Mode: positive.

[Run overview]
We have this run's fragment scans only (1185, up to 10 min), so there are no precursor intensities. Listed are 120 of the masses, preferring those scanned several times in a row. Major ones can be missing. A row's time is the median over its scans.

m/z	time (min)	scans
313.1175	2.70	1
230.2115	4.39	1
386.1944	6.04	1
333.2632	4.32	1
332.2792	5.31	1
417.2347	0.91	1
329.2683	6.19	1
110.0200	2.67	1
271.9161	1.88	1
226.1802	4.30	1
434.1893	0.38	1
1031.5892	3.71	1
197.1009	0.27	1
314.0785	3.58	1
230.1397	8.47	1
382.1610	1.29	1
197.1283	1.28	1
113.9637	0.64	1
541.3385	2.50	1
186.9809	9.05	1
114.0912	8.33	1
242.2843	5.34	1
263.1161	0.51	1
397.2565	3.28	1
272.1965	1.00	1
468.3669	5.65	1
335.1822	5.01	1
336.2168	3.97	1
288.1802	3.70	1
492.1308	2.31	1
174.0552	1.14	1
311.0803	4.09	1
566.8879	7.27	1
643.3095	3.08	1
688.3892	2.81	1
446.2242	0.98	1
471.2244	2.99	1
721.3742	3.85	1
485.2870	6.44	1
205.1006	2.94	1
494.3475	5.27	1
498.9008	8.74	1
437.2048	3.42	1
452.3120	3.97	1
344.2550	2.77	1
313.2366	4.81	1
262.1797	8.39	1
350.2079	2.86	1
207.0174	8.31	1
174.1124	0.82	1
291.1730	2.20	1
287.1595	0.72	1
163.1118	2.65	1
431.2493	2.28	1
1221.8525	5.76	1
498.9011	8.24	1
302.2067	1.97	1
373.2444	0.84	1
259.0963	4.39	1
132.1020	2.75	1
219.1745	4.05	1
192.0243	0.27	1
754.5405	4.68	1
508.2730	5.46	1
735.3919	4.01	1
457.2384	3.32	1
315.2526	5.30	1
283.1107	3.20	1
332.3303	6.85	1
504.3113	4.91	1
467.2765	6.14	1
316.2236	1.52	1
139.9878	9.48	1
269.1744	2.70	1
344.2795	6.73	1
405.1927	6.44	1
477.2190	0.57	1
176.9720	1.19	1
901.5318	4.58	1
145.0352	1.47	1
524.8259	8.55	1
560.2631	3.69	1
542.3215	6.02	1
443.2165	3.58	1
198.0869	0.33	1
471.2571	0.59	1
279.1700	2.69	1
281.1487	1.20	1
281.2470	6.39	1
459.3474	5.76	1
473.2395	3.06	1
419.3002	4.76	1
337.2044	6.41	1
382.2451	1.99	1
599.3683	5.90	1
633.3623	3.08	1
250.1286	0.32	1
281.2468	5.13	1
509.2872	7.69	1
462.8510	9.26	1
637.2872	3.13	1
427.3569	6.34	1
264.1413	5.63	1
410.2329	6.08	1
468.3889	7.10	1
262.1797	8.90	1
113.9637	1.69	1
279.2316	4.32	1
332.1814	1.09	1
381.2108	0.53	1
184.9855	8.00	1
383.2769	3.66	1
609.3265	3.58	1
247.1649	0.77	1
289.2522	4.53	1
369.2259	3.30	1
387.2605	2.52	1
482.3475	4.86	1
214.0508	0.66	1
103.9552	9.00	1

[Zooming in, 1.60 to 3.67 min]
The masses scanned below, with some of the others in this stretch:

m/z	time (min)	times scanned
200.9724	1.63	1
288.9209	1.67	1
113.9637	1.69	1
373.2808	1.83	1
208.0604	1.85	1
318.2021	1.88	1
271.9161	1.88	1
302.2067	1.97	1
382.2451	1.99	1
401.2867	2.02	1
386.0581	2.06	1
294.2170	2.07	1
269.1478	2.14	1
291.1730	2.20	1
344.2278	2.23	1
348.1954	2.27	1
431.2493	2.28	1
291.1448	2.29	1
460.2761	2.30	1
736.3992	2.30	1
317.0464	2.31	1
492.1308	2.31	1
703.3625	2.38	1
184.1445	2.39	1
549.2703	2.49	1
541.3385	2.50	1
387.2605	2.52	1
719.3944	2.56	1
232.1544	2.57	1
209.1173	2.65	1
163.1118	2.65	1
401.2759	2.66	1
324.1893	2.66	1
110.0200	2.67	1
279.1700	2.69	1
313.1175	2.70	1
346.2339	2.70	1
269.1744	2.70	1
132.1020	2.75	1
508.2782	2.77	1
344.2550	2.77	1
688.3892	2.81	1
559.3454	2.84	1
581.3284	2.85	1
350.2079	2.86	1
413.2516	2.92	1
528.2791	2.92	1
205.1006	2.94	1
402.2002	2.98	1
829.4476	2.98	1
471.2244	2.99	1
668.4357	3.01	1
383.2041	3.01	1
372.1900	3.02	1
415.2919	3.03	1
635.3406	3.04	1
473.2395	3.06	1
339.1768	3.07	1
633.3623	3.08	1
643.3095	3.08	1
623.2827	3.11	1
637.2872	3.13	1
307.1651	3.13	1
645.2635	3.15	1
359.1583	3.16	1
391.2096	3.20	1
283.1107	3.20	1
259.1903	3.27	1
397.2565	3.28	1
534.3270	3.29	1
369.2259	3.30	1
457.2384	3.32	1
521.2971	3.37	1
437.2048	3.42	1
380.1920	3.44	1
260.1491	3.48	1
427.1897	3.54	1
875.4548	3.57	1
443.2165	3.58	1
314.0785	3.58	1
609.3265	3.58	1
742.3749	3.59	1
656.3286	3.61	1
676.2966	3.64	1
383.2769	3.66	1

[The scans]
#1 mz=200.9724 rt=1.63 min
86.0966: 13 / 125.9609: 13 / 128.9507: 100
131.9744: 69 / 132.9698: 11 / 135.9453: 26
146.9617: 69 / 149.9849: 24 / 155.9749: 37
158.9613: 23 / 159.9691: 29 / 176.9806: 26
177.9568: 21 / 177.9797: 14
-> Probably not a sample metabolite as such: iron adduct ion, FeC5H7NO4+. This scan alone may not settle the call.

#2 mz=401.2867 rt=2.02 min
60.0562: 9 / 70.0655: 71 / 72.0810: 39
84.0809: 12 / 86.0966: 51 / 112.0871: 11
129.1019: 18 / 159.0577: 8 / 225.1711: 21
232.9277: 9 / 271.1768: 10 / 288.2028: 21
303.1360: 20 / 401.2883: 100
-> Likely isoleucylleucylarginine, CCC(C)C(N)C(=O)NC(CC(C)C)C(=O)NC(CCCN=C(N)N)C(=O)O or a close isomer (C18H36N6O4, [M+H]+).
Peak formulas, by exact mass:
- 70.0655 C4H8N+
- 72.0810 C4H10N+
- 84.0809 C5H10N+
- 86.0966 C5H12N+
- 112.0871 C5H10N3+
- 129.1019 C6H13N2O+
- 225.1711 C11H21N4O+
- 271.1768 C12H23N4O3+
- 288.2028 C12H26N5O3+
- 401.2883 C18H37N6O4+ (precursor)

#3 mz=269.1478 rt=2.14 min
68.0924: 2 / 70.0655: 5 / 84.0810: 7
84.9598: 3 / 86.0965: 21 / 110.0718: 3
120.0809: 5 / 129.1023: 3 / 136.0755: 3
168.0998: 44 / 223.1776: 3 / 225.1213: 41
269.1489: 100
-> Ion C11H22N2NaO4+, likely [M+Na]+ of C11H22N2O4; structure open. Likely class: Carboxylic acids and derivatives.
Peak formulas, by exact mass:
- 70.0655 C4H8N+
- 84.0810 C5H10N+
- 86.0965 C5H12N+
- 120.0809 C8H10N+
- 129.1023 C6H13N2O+
- 136.0755 C8H10NO+
- 168.0998 C7H15NNaO2+
- 225.1213 C9H18N2NaO3+
- 269.1489 C11H22N2NaO4+ (precursor)

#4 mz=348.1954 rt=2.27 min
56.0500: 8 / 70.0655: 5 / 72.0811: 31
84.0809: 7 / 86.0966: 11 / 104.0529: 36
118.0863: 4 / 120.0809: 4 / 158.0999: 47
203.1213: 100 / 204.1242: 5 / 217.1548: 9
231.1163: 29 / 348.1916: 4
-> [M+H]+ of C15H29N3O4S; a weak lead is Met-Val-Val, CSCCC(N)C(=O)NC(C(=O)NC(C(=O)O)C(C)C)C(C)C or something close to it. Likely class: Carboxylic acids and derivatives.
Peak formulas, by exact mass:
- 56.0500 C3H6N+
- 70.0655 C4H8N+
- 72.0811 C4H10N+
- 84.0809 C5H10N+
- 86.0966 C5H12N+
- 104.0529 C4H10NS+
- 118.0863 C5H12NO2+
- 158.0999 C8H16NS+
- 203.1213 C9H19N2OS+
- 217.1548 C10H21N2O3+
- 231.1163 C10H19N2O2S+
- 348.1916 C15H30N3O4S+ (precursor)

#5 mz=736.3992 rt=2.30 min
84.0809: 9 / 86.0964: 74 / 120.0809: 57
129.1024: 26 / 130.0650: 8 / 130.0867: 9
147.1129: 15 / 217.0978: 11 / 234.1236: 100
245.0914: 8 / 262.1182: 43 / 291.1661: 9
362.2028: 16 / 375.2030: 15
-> Best ion formula, uncertain: C33H54N9O10+. Likely class: Polypeptides.
Peak formulas, by exact mass:
- 84.0809 C5H10N+
- 86.0964 C5H12N+
- 120.0809 C8H10N+
- 129.1024 C6H13N2O+
- 130.0650 C9H8N+
- 130.0867 C6H12NO2+
- 147.1129 C6H15N2O2+
- 217.0978 C12H13N2O2+
- 234.1236 C12H16N3O2+
- 245.0914 C13H13N2O3+
- 262.1182 C13H16N3O3+
- 291.1661 C11H23N4O5+
- 362.2028 C14H28N5O6+

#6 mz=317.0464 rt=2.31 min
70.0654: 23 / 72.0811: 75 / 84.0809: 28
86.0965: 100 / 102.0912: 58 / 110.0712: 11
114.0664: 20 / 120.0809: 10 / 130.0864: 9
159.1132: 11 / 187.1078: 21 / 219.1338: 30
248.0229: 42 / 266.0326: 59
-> Fragments with one fitting formula: 110.0712 C5H8N3+, 86.0965 C5H12N+, 84.0809 C5H10N+, 72.0811 C4H10N+, 70.0654 C4H8N+. Formula: undetermined. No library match.

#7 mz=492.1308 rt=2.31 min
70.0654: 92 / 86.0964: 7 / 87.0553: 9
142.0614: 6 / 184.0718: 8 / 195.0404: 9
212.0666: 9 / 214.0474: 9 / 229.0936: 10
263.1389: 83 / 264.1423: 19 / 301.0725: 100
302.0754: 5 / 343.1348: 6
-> Fragments with one fitting formula: 87.0553 C3H7N2O+, 86.0964 C5H12N+, 70.0654 C4H8N+. Formula: undetermined. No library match.

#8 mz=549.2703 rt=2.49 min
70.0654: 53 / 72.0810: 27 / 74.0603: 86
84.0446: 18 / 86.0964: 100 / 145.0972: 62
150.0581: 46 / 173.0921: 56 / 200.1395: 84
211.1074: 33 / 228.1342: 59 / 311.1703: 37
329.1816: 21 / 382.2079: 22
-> Fragments with one fitting formula: 173.0921 C7H13N2O3+, 145.0972 C6H13N2O2+, 86.0964 C5H12N+, 84.0446 C4H6NO+, 74.0603 C3H8NO+, 72.0810 C4H10N+, 70.0654 C4H8N+. Formula: undetermined. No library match.

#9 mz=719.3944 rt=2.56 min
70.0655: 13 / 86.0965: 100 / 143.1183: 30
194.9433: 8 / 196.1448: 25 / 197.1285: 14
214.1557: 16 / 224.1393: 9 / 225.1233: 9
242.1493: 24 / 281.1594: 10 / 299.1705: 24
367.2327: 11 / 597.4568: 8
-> Fragments with one fitting formula: 143.1183 C7H15N2O+, 86.0965 C5H12N+, 70.0655 C4H8N+. Formula: undetermined. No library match.

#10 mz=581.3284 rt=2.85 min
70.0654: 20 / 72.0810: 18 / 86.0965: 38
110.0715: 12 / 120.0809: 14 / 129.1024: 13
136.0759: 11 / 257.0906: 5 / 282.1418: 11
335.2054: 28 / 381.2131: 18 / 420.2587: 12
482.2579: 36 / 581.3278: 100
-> Best ion formula, uncertain: C27H45N6O8+. Another ion of the same compound would help confirm this.
Peak formulas, by exact mass:
- 70.0654 C4H8N+
- 72.0810 C4H10N+
- 86.0965 C5H12N+
- 110.0715 C5H8N3+
- 120.0809 C8H10N+
- 129.1024 C6H13N2O+
- 136.0759 C8H10NO+
- 282.1418 C8H20N5O6+
- 381.2131 C18H29N4O5+
- 581.3278 C27H45N6O8+ (precursor)

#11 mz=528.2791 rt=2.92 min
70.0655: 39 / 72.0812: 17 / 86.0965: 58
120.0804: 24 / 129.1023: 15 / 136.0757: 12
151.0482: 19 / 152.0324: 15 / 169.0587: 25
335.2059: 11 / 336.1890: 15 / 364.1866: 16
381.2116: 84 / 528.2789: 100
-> Ion C25H39N5NaO6+, likely [M+Na]+ of C25H39N5O6; structure open.
Peak formulas, by exact mass:
- 70.0655 C4H8N+
- 72.0812 C4H10N+
- 86.0965 C5H12N+
- 120.0804 C8H10N+
- 129.1023 C6H13N2O+
- 136.0757 C8H10NO+
- 151.0482 C5H8N2NaO2+
- 152.0324 C5H7NNaO3+
- 169.0587 C5H10N2NaO3+
- 335.2059 C15H28N4NaO3+
- 364.1866 C18H26N3O5+
- 528.2789 C25H39N5NaO6+ (precursor)

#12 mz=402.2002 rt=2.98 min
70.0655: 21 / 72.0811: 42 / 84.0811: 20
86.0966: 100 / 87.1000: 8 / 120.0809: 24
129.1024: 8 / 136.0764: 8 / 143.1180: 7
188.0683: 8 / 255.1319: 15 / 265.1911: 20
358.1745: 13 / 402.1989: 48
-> Fragments with one fitting formula: 143.1180 C7H15N2O+, 136.0764 C8H10NO+, 129.1024 C6H13N2O+, 120.0809 C8H10N+, 86.0966 C5H12N+, 84.0811 C5H10N+, 72.0811 C4H10N+, 70.0655 C4H8N+. Formula: undetermined. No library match.

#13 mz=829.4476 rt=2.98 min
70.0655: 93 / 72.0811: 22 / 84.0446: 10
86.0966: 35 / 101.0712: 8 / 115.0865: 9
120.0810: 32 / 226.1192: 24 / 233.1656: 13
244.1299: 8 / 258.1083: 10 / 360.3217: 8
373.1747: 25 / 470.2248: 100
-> Fragments with one fitting formula: 120.0810 C8H10N+, 115.0865 C5H11N2O+, 101.0712 C4H9N2O+, 86.0966 C5H12N+, 84.0446 C4H6NO+, 72.0811 C4H10N+, 70.0655 C4H8N+. Formula: undetermined. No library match.

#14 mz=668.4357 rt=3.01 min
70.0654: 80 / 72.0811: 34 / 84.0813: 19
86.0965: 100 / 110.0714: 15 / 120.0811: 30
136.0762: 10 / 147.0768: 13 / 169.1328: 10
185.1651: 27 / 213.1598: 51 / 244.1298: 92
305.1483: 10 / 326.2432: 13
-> Best ion formula, uncertain: C32H58N7O8+.
Peak formulas, by exact mass:
- 70.0654 C4H8N+
- 72.0811 C4H10N+
- 84.0813 C5H10N+
- 86.0965 C5H12N+
- 110.0714 C5H8N3+
- 120.0811 C8H10N+
- 136.0762 C8H10NO+
- 147.0768 C5H11N2O3+
- 185.1651 C10H21N2O+
- 213.1598 C11H21N2O2+
- 326.2432 C17H32N3O3+

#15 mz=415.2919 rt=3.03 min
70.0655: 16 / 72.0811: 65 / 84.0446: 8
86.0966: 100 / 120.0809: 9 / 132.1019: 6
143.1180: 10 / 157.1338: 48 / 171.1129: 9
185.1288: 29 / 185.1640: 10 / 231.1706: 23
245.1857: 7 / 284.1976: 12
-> Ion C20H39N4O5+, likely [M+H]+ of C20H38N4O5; structure open. Likely class: Polypeptides.
Chance of each structure for C20H38N4O5 [M+H]+:
- 0.07 CCC(C)C(NC(=O)C(NC(=O)C(NC(=O)C(C)N)C(C)CC)C(C)C)C(=O)O (in silico)
- 0.03 CCC(C)C(NC(=O)C(C)N)C(=O)NC(C(=O)NC(CC(C)C)C(=O)O)C(C)C (in silico)
- 0.90 something else
Peak formulas, by exact mass:
- 70.0655 C4H8N+
- 72.0811 C4H10N+
- 84.0446 C4H6NO+
- 86.0966 C5H12N+
- 120.0809 C8H10N+
- 132.1019 C6H14NO2+
- 143.1180 C7H15N2O+
- 157.1338 C8H17N2O+
- 171.1129 C8H15N2O2+
- 185.1288 C9H17N2O2+
- 185.1640 C10H21N2O+
- 231.1706 C11H23N2O3+
- 245.1857 C12H25N2O3+
- 284.1976 C14H26N3O3+

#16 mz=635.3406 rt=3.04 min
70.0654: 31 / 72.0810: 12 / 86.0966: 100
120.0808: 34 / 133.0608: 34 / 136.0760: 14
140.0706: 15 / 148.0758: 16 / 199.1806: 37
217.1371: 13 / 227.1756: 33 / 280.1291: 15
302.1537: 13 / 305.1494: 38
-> Ion C30H47N6O9+, likely [M+H]+ of C30H46N6O9; structure open.
Peak formulas, by exact mass:
- 70.0654 C4H8N+
- 72.0810 C4H10N+
- 86.0966 C5H12N+
- 120.0808 C8H10N+
- 133.0608 C4H9N2O3+
- 136.0760 C8H10NO+
- 140.0706 C7H10NO2+
- 148.0758 C9H10NO+
- 199.1806 C11H23N2O+
- 227.1756 C12H23N2O2+
- 280.1291 C13H18N3O4+
- 302.1537 C21H20NO+
- 305.1494 C16H21N2O4+

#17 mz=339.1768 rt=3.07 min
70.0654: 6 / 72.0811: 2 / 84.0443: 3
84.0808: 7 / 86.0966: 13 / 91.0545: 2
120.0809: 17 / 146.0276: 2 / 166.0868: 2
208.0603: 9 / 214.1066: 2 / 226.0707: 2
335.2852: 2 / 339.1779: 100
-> Fragments with one fitting formula: 120.0809 C8H10N+, 91.0545 C7H7+, 86.0966 C5H12N+, 84.0808 C5H10N+, 84.0443 C4H6NO+, 72.0811 C4H10N+, 70.0654 C4H8N+. Formula: undetermined. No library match.

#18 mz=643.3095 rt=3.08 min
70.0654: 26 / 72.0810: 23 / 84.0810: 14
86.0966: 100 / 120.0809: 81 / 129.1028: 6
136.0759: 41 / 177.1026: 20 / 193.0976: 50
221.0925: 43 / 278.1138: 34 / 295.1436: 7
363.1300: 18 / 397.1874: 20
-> Ion C31H43N6O9+, likely [M+H]+ of C31H42N6O9; structure open. Likely class: Polypeptides.
Peak formulas, by exact mass:
- 70.0654 C4H8N+
- 72.0810 C4H10N+
- 84.0810 C5H10N+
- 86.0966 C5H12N+
- 120.0809 C8H10N+
- 129.1028 C6H13N2O+
- 136.0759 C8H10NO+
- 177.1026 C10H13N2O+
- 193.0976 C10H13N2O2+
- 221.0925 C11H13N2O3+
- 278.1138 C13H16N3O4+
- 295.1436 C18H19N2O2+
- 363.1300 C16H19N4O6+

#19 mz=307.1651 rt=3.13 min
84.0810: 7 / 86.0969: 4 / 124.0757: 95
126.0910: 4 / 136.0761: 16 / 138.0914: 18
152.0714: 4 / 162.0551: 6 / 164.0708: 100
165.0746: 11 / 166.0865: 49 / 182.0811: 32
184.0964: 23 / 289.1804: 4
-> The ion is C16H23N2O4+. This scan alone may not settle the call.
Peak formulas, by exact mass:
- 84.0810 C5H10N+
- 124.0757 C7H10NO+
- 126.0910 C7H12NO+
- 136.0761 C8H10NO+
- 138.0914 C8H12NO+
- 162.0551 C9H8NO2+
- 164.0708 C9H10NO2+
- 166.0865 C9H12NO2+
- 182.0811 C9H12NO3+
- 184.0964 C9H14NO3+

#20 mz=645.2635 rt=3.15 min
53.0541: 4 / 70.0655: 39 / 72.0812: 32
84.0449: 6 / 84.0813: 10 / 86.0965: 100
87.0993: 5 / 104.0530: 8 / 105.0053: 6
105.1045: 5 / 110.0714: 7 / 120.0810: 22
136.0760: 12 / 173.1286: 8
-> Best ion formula, uncertain: C28H42KN6O9+. Another ion of the same compound would help confirm this.
Peak formulas, by exact mass:
- 70.0655 C4H8N+
- 72.0812 C4H10N+
- 84.0449 C4H6NO+
- 84.0813 C5H10N+
- 86.0965 C5H12N+
- 110.0714 C5H8N3+
- 120.0810 C8H10N+
- 136.0760 C8H10NO+
- 173.1286 C8H17N2O2+

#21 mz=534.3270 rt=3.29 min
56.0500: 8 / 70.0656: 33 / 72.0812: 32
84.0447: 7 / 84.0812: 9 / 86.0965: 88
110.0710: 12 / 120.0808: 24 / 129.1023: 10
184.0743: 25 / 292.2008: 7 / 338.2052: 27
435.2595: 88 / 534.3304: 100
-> Fragments with one fitting formula: 129.1023 C6H13N2O+, 120.0808 C8H10N+, 110.0710 C5H8N3+, 86.0965 C5H12N+, 84.0812 C5H10N+, 84.0447 C4H6NO+, 72.0812 C4H10N+, 70.0656 C4H8N+, 56.0500 C3H6N+. Formula: undetermined. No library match.

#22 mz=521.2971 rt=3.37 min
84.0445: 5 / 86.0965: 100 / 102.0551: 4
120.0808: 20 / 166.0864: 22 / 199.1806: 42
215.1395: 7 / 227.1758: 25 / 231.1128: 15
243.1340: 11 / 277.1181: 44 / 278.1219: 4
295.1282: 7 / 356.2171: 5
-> Ion C26H41N4O7+, likely [M+H]+ of C26H40N4O7; structure open.
Chance of each structure for C26H40N4O7 [M+H]+:
- 0.11 CCC(C)C(N)C(=O)NC(C(=O)NC(CCC(=O)O)C(=O)NC(Cc1ccccc1)C(=O)O)C(C)CC (in silico)
- 0.04 CCC(C)C(N)C(=O)NC(CC(C)C)C(=O)NC(CCC(=O)O)C(=O)NC(Cc1ccccc1)C(=O)O (in silico)
- 0.04 CCC(C)C(NC(=O)C(N)CC(C)C)C(=O)NC(CCC(=O)O)C(=O)NC(Cc1ccccc1)C(=O)O (in silico)
- 0.81 something else
Peak formulas, by exact mass:
- 84.0445 C4H6NO+
- 86.0965 C5H12N+
- 102.0551 C4H8NO2+
- 120.0808 C8H10N+
- 166.0864 C9H12NO2+
- 199.1806 C11H23N2O+
- 215.1395 C10H19N2O3+
- 227.1758 C12H23N2O2+
- 231.1128 C13H15N2O2+
- 243.1340 C11H19N2O4+
- 277.1181 C14H17N2O4+
- 295.1282 C14H19N2O5+
- 356.2171 C17H30N3O5+

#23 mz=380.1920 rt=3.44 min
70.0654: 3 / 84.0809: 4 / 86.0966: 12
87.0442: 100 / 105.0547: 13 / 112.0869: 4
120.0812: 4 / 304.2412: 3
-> [M+NH4]+ of C16H26O9; best candidate, uncertain: CC(O)CC(=O)OC(C)CC(=O)OC(C)CC(=O)OC(C)CC(=O)O.
Chance of each structure for C16H26O9 [M+NH4]+:
- 0.62 CC(O)CC(=O)OC(C)CC(=O)OC(C)CC(=O)OC(C)CC(=O)O
- 0.03 bis(4-ethoxy-4-oxobutan-2-yl) 2-hydroxybutanedioate, CCOC(=O)CC(C)OC(=O)CC(O)C(=O)OC(C)CC(=O)OCC
- 0.35 something else
Peak formulas, by exact mass:
- 87.0442 C4H7O2+
- 105.0547 C4H9O3+

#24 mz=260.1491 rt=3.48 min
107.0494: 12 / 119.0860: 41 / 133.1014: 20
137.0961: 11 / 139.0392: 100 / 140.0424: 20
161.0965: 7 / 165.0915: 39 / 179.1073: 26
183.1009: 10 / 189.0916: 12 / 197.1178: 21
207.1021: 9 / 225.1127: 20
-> Ion C12H22NO5+, likely [M+NH4]+ of C12H18O5; structure open.
Peak formulas, by exact mass:
- 107.0494 C7H7O+
- 119.0860 C9H11+
- 133.1014 C10H13+
- 137.0961 C9H13O+
- 139.0392 C7H7O3+
- 161.0965 C11H13O+
- 165.0915 C10H13O2+
- 179.1073 C11H15O2+
- 183.1009 C10H15O3+
- 189.0916 C12H13O2+
- 197.1178 C11H17O3+
- 207.1021 C12H15O3+
- 225.1127 C12H17O4+

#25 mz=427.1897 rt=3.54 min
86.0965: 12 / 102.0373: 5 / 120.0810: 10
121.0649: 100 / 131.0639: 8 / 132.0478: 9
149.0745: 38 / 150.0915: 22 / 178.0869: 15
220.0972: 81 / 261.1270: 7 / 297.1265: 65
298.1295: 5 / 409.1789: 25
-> Ion C20H31N2O6S+, likely [M+H]+ of C20H30N2O6S; structure open. Likely class: Fatty Acyls.
Peak formulas, by exact mass:
- 86.0965 C5H12N+
- 102.0373 C4H8NS+
- 120.0810 C8H10N+
- 121.0649 C8H9O+
- 131.0639 C5H11N2S+
- 132.0478 C5H10NOS+
- 149.0745 C5H13N2OS+
- 150.0915 C9H12NO+
- 178.0869 C10H12NO2+
- 220.0972 C12H14NO3+
- 297.1265 C14H21N2O3S+
- 409.1789 C20H29N2O5S+

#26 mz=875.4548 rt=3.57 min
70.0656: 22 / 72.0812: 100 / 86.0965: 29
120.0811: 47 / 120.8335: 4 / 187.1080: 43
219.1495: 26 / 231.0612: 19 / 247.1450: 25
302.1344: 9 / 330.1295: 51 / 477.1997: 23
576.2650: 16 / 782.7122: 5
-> Ion C41H63N8O13+, likely [M+H]+ of C41H62N8O13; structure open. This scan alone may not settle the call.
Peak formulas, by exact mass:
- 70.0656 C4H8N+
- 72.0812 C4H10N+
- 86.0965 C5H12N+
- 120.0811 C8H10N+
- 187.1080 C8H15N2O3+
- 219.1495 C13H19N2O+
- 231.0612 C8H11N2O6+
- 247.1450 C14H19N2O2+
- 302.1344 C12H20N3O6+

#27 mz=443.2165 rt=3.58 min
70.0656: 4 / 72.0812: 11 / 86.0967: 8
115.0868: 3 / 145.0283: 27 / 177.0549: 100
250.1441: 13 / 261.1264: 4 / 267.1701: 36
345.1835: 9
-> The ion is C24H31N2O6+. Likely class: Cinnamic acids and derivatives.
Peak formulas, by exact mass:
- 70.0656 C4H8N+
- 72.0812 C4H10N+
- 86.0967 C5H12N+
- 145.0283 C9H5O2+
- 177.0549 C10H9O3+
- 250.1441 C14H20NO3+
- 267.1701 C14H23N2O3+

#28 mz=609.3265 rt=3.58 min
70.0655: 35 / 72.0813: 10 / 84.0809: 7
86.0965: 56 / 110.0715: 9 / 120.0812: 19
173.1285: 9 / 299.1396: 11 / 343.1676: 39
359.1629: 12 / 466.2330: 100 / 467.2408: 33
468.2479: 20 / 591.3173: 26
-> Ion C33H45N4O7+, likely [M+H]+ of C33H44N4O7; structure open. Likely class: Tetrapyrroles and derivatives.
Peak formulas, by exact mass:
- 70.0655 C4H8N+
- 72.0813 C4H10N+
- 84.0809 C5H10N+
- 86.0965 C5H12N+
- 110.0715 C5H8N3+
- 120.0812 C8H10N+
- 173.1285 C8H17N2O2+
- 299.1396 C17H19N2O3+
- 343.1676 C22H21N3O+•
- 466.2330 C26H32N3O5+
- 468.2479 C26H34N3O5+
- 591.3173 C33H43N4O6+

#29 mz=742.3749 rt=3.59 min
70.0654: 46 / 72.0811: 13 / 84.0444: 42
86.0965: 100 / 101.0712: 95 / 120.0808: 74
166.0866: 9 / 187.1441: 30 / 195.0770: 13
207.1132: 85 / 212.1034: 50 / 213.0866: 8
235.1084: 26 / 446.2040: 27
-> Fragments with one fitting formula: 120.0808 C8H10N+, 101.0712 C4H9N2O+, 86.0965 C5H12N+, 84.0444 C4H6NO+, 72.0811 C4H10N+, 70.0654 C4H8N+. Ranked ion formulas (unconfirmed): C35H56N3O14+ 0.08. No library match.

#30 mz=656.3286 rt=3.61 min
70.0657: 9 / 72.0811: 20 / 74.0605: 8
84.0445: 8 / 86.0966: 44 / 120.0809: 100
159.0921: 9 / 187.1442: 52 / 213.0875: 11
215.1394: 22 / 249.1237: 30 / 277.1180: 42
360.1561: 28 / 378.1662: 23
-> Ion C33H46N5O9+, likely [M+H]+ of C33H45N5O9; structure open.
Chance of each structure for C33H45N5O9 [M+H]+:
- 0.07 CCC(C)C(NC(=O)C(NC(=O)C(CCC(=O)O)NC(=O)C(N)Cc1ccccc1)C(C)O)C(=O)NC(Cc1ccccc1)C(=O)O (in silico)
- 0.06 CC(C)CC(NC(=O)C(NC(=O)C(CCC(=O)O)NC(=O)C(N)Cc1ccccc1)C(C)O)C(=O)NC(Cc1ccccc1)C(=O)O (in silico)
- 0.87 something else
Peak formulas, by exact mass:
- 70.0657 C4H8N+
- 72.0811 C4H10N+
- 74.0605 C3H8NO+
- 84.0445 C4H6NO+
- 86.0966 C5H12N+
- 120.0809 C8H10N+
- 159.0921 C10H11N2+
- 187.1442 C9H19N2O2+
- 213.0875 C9H13N2O4+
- 215.1394 C10H19N2O3+
- 249.1237 C13H17N2O3+
- 277.1180 C14H17N2O4+
- 360.1561 C18H22N3O5+
- 378.1662 C18H24N3O6+

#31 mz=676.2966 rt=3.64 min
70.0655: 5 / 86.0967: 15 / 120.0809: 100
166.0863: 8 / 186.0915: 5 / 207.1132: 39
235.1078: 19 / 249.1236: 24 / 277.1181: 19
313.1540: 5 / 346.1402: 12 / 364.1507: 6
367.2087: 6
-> Ion C35H42N5O9+, likely [M+H]+ of C35H41N5O9; structure open. Likely class: Carboxylic acids and derivatives.
Chance of each structure for C35H41N5O9 [M+H]+:
- 0.19 NC(Cc1ccccc1)C(=O)NC(CCC(=O)O)C(=O)NC(CO)C(=O)NC(Cc1ccccc1)C(=O)NC(Cc1ccccc1)C(=O)O (in silico)
- 0.03 NC(CO)C(=O)NC(Cc1ccccc1)C(=O)NC(CCC(=O)O)C(=O)NC(Cc1ccccc1)C(=O)NC(Cc1ccccc1)C(=O)O (in silico)
- 0.78 something else
Peak formulas, by exact mass:
- 70.0655 C4H8N+
- 86.0967 C5H12N+
- 120.0809 C8H10N+
- 166.0863 C9H12NO2+
- 186.0915 C12H12NO+
- 207.1132 C11H15N2O2+
- 235.1078 C12H15N2O3+
- 249.1236 C13H17N2O3+
- 277.1181 C14H17N2O4+
- 313.1540 C18H21N2O3+
- 346.1402 C17H20N3O5+
- 364.1507 C17H22N3O6+
- 367.2087 C15H31N2O8+

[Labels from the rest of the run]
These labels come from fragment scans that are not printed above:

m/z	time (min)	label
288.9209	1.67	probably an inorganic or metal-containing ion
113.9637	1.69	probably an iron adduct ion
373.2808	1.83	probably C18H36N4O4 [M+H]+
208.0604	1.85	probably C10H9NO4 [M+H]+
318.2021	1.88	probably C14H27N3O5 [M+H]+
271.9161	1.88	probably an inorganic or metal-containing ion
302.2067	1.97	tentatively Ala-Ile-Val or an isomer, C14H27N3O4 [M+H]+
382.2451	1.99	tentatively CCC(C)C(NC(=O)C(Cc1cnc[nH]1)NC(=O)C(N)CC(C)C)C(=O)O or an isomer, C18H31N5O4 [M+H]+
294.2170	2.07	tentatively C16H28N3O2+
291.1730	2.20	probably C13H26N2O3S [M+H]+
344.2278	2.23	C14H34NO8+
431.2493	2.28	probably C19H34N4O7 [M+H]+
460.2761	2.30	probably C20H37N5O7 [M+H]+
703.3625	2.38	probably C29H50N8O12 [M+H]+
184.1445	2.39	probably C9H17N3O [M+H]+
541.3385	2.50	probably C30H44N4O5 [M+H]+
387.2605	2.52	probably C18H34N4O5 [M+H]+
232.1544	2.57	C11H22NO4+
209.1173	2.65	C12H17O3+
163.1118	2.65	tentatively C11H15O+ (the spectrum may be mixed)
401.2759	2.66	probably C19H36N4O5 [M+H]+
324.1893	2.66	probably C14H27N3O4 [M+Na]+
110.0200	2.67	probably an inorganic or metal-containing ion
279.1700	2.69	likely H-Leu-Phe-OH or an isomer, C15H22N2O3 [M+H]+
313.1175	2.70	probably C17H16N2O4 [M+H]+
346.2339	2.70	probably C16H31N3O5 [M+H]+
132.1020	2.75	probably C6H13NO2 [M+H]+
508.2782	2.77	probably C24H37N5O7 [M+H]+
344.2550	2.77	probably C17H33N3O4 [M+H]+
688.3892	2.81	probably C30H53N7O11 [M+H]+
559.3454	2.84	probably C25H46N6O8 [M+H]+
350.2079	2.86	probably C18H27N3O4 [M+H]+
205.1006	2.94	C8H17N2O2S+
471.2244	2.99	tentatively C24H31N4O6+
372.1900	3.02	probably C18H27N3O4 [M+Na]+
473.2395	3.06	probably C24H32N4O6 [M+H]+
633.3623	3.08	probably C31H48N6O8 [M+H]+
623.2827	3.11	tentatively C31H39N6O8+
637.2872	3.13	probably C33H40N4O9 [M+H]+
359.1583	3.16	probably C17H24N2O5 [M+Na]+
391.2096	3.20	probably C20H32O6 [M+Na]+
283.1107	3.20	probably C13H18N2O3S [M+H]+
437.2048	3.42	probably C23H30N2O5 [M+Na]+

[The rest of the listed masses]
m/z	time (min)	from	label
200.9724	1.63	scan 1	probably an iron adduct ion
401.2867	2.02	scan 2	likely isoleucylleucylarginine or an isomer, C18H36N6O4 [M+H]+
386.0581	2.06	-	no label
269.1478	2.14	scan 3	probably C11H22N2O4 [M+Na]+
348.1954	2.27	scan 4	tentatively Met-Val-Val or an isomer, C15H29N3O4S [M+H]+
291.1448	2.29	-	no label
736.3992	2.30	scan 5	tentatively C33H54N9O10+
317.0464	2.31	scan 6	no label
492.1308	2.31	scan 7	no label
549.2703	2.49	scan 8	no label
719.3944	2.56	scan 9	no label
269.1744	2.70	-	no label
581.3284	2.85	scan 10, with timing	tentatively C27H45N6O8+, though it may just be [M+Na]+ of the molecule that gives 559.3454 (C25H46N6O8)
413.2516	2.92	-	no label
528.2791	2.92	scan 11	probably C25H39N5O6 [M+Na]+
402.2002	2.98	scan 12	no label
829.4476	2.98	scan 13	no label
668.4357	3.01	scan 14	tentatively C32H58N7O8+
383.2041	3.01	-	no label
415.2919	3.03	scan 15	probably C20H38N4O5 [M+H]+
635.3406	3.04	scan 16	probably C30H46N6O9 [M+H]+
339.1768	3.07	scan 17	no label
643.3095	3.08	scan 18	probably C31H42N6O9 [M+H]+
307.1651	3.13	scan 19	probably C16H23N2O4+
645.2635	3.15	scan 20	tentatively C28H42KN6O9+
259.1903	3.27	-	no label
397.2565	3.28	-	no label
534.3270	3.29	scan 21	no label
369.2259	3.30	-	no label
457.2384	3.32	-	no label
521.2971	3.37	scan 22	probably C26H40N4O7 [M+H]+
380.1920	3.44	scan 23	tentatively CC(O)CC(=O)OC(C)CC(=O)OC(C)CC(=O)OC(C)CC(=O)O, C16H26O9 [M+NH4]+
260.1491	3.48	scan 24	probably C12H18O5 [M+NH4]+
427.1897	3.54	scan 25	probably C20H30N2O6S [M+H]+
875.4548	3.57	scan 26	probably C41H62N8O13 [M+H]+
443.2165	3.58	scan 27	C24H31N2O6+
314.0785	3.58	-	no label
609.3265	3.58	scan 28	probably C33H44N4O7 [M+H]+
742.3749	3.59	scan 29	no label
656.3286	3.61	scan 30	probably C33H45N5O9 [M+H]+
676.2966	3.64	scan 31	probably C35H41N5O9 [M+H]+
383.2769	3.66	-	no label